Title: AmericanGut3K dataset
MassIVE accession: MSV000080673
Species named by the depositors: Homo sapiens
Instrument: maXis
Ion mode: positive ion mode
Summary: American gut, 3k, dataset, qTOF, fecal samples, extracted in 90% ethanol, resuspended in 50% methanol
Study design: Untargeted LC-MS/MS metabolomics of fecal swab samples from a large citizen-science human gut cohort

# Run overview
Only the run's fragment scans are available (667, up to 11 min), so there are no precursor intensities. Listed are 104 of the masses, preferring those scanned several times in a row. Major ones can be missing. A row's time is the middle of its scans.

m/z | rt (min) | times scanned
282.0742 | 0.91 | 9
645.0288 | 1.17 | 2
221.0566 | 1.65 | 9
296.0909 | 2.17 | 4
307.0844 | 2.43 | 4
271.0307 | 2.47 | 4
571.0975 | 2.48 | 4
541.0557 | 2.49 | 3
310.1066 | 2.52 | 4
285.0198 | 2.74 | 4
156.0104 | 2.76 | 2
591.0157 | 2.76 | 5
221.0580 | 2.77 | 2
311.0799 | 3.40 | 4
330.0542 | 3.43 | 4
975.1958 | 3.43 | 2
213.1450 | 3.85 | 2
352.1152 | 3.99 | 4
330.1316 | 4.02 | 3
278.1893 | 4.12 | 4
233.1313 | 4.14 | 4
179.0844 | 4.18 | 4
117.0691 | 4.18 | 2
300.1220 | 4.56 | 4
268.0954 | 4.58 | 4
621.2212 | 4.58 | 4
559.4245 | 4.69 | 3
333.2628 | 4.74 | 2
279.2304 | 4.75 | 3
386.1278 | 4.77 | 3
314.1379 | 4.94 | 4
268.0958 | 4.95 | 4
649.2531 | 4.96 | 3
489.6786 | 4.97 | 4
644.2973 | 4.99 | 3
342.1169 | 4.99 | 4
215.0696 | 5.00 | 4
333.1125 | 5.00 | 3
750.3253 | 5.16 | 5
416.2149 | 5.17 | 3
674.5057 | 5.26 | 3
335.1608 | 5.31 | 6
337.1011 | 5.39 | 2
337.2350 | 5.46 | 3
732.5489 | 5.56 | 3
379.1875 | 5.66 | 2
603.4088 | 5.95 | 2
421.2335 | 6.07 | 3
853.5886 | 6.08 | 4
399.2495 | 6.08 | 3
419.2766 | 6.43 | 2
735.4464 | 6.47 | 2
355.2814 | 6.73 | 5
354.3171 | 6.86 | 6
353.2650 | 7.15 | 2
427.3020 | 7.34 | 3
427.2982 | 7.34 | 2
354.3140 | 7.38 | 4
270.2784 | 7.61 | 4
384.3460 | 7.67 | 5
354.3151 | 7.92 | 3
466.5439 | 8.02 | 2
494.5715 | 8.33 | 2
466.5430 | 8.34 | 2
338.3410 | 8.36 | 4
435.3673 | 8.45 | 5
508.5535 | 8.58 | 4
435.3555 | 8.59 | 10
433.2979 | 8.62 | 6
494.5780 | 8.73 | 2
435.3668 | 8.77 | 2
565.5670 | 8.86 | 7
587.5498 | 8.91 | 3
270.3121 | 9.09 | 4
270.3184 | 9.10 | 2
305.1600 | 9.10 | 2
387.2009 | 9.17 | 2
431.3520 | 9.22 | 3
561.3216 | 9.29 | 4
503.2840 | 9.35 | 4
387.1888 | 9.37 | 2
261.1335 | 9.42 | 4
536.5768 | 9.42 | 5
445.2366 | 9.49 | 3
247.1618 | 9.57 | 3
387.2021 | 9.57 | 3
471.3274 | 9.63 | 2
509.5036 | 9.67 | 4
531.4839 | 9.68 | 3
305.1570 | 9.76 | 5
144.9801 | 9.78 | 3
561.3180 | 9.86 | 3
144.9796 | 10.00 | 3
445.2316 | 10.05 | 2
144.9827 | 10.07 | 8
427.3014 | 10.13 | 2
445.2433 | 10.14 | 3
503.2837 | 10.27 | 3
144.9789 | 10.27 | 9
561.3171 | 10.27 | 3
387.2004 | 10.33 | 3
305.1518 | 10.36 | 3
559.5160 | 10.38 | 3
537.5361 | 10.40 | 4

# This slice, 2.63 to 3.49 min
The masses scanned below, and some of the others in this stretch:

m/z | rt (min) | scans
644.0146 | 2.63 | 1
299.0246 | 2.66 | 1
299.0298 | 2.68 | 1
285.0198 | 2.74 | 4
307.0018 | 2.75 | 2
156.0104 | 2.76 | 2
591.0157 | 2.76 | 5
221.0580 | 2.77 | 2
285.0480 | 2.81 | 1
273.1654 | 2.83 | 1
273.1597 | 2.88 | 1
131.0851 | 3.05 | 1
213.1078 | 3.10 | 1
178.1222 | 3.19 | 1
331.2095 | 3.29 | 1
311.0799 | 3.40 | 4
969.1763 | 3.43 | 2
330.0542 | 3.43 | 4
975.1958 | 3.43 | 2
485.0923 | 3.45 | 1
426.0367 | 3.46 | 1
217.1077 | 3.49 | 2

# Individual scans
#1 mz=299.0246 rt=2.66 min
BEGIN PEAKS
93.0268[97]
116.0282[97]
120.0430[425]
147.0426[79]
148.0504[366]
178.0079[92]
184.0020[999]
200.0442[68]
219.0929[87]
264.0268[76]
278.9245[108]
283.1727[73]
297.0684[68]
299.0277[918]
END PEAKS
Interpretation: Tentative composition C10H11N4O3S2+. A better scan would help confirm this.

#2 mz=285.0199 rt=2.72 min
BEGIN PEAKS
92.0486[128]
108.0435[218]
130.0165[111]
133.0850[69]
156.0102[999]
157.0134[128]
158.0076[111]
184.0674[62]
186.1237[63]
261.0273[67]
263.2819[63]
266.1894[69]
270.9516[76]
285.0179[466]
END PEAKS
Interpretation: Tentatively Sulfaclozine, Nc1ccc(S(=O)(=O)Nc2cncc(Cl)n2)cc1 (C10H9ClN4O2S, [M+H]+). Class: Benzene and substituted derivatives.
Structure candidates for C10H9ClN4O2S [M+H]+, most likely first:
- Sulfaclozine, Nc1ccc(S(=O)(=O)Nc2cncc(Cl)n2)cc1 0.56
- Sulfachloropyridazine, Nc1ccc(S(=O)(=O)Nc2ccc(Cl)nn2)cc1 0.35
- sulfachlorpyrazine, Nc1ccc(S(=O)(=O)Nc2cnc(Cl)cn2)cc1 0.04
- something else 0.05
Fragment ions:
- 92.0486 = C6H6N+ (loss of C4H4ClN3O2S)
- 108.0435 = C6H6NO+ (loss of C4H4ClN3OS)
- 130.0165 = C4H5ClN3+ (loss of C6H5NO2S)
- 156.0102 = C6H6NO2S+ (loss of C4H4ClN3)
- 285.0179 = C10H10ClN4O2S+ (precursor)

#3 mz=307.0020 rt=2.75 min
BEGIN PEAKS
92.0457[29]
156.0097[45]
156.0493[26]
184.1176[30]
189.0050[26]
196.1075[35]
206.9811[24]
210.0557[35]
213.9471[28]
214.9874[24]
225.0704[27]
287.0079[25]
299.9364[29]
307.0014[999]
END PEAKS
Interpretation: Appears at about the same time as scan 2, and together they fit one molecule, C10H9ClN4O2S, as [M+H]+ there and [M+Na]+ here. The ion is then C10H9ClN4NaO2S+.

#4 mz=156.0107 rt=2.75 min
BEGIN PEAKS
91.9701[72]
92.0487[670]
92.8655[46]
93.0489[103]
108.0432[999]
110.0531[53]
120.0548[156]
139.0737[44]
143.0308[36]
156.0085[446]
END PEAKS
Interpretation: [M+H-H2O]+ of C6H7NO3S, probably Sulfanilic acid, Nc1ccc(S(=O)(=O)O)cc1.
Structure candidates for C6H7NO3S [M+H-H2O]+, most likely first:
- Sulfanilic acid, Nc1ccc(S(=O)(=O)O)cc1 0.85
- something else 0.15
Fragment ions:
- 92.0487 = C6H6N+ (piece *c1ccc(N)cc1)
- 108.0432 = C6H6NO+ (loss of OS)

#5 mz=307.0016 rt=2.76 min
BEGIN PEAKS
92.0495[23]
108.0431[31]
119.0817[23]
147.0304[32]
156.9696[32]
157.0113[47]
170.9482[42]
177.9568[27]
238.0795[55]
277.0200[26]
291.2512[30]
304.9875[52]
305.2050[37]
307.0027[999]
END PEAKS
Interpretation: Comes out with scan 2, and the two masses fit one molecule, C10H9ClN4O2S, as [M+H]+ there and [M+Na]+ here. That would make the ion C10H9ClN4NaO2S+.

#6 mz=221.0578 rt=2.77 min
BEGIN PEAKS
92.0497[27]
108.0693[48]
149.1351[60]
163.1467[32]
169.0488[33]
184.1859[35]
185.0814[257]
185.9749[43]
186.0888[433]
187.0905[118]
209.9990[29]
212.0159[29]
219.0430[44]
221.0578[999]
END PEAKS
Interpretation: C10H10ClN4+; most likely C10H9ClN4 as [M+H]+. No structure assigned. A better scan would help confirm this.
Fragment ions:
- 92.0497 = C6H6N+ (loss of C4H4ClN3)
- 185.0814 = C10H9N4+ (loss of HCl)
- 186.0888 = C10H10N4+•
- 221.0578 = C10H10ClN4+ (precursor)

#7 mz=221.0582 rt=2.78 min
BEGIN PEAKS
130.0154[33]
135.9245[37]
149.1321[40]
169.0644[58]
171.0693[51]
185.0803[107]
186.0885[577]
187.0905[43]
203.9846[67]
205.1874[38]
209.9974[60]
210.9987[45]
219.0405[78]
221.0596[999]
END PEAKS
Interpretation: C10H10ClN4+; most likely C10H9ClN4 as [M+H]+. No structure assigned. A better scan would help confirm this.
Fragment ions:
- 130.0154 = C4H5ClN3+ (loss of C6H5N)
- 186.0885 = C10H10N4+•
- 221.0596 = C10H10ClN4+ (precursor)

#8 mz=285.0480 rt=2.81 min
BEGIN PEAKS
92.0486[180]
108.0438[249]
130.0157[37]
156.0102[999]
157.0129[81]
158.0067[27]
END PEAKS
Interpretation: [M+H]+ of C10H12N4O2S2, probably Sulfaethidole, CCc1nnc(NS(=O)(=O)c2ccc(N)cc2)s1.
Structure candidates for C10H12N4O2S2 [M+H]+, most likely first:
- Sulfaethidole, CCc1nnc(NS(=O)(=O)c2ccc(N)cc2)s1 0.89
- something else 0.11
Fragment ions:
- 92.0486 = C6H6N+ (piece *c1ccc(N)cc1)
- 108.0438 = C6H6NO+ (loss of C4H7N3OS2)
- 156.0102 = C6H6NO2S+ (piece *S(=O)(=O)c1ccc(N)cc1)

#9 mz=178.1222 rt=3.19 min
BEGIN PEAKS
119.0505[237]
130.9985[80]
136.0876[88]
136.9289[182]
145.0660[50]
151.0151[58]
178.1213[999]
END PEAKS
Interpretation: Tentative composition C11H16NO+.

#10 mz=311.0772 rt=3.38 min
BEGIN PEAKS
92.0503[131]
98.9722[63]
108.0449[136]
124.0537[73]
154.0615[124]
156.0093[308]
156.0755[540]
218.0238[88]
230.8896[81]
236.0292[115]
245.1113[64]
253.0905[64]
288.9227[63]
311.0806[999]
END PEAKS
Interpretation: By mass alone: 108.0449 C6H6NO+, 92.0503 C6H6N+.

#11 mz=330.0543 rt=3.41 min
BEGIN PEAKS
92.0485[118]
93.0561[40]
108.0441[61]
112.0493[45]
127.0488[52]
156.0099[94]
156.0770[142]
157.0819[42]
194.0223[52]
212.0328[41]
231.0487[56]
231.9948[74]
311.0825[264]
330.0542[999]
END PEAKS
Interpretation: By mass alone: 112.0493 C4H6N3O+, 92.0485 C6H6N+.

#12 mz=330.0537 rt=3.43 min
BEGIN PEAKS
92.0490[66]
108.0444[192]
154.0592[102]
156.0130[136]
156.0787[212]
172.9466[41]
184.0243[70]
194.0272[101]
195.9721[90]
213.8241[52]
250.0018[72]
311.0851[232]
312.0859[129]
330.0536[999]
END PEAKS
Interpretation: By mass alone: 108.0444 C6H6NO+, 92.0490 C6H6N+.

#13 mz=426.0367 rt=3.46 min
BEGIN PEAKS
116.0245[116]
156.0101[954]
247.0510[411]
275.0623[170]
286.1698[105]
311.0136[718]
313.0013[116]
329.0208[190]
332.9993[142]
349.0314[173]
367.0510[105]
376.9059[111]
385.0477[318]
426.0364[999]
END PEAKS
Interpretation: Tentative composition C15H16N5O4S3+. A better scan would help confirm this.
Structure candidates for C15H15N5O4S3 [M+H]+, most likely first:
- Cc1nnc(NS(=O)(=O)c2ccc(NS(=O)(=O)c3ccc(N)cc3)cc2)s1 (in silico) 0.14
- something else 0.86
Fragment ions:
- 247.0510 = C10H9N5OS+•
- 332.9993 = C14H9N2O4S2+ (loss of CH7N3S)
- 367.0510 = C14H15N4O4S2+ (loss of CHNS)
- 426.0364 = C15H16N5O4S3+ (precursor)

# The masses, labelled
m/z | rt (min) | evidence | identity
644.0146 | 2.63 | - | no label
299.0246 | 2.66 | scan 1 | tentatively C10H11N4O3S2+
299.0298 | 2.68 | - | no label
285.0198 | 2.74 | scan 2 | tentatively Sulfaclozine, C10H9ClN4O2S [M+H]+, often an added standard
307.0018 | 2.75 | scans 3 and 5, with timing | probably [M+Na]+ of the molecule that gives 285.0198 (tentatively Sulfaclozine), often an added standard
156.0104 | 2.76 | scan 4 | likely Sulfanilic acid, C6H7NO3S [M+H-H2O]+, usually a lab contaminant
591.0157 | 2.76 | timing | probably [2M+Na]+ of the molecule that gives 285.0198 (tentatively Sulfaclozine), often an added standard
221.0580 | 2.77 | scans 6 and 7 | probably C10H9ClN4 [M+H]+
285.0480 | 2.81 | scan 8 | likely Sulfaethidole, C10H12N4O2S2 [M+H]+, often an added standard
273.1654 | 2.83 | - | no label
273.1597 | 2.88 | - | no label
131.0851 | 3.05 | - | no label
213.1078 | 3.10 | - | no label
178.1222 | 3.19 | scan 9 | tentatively C11H16NO+
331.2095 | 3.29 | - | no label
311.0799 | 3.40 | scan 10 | no label
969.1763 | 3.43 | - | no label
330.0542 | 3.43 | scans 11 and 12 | no label
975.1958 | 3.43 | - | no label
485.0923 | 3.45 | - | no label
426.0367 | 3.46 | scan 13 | tentatively C15H16N5O4S3+
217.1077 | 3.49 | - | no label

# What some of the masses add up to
- At 2.74 min, 3 masses probably come from one molecule, tentatively Sulfaclozine (C10H9ClN4O2S), often an added standard: 285.0198 [M+H]+, 307.0018 [M+Na]+ and 591.0157 [2M+Na]+.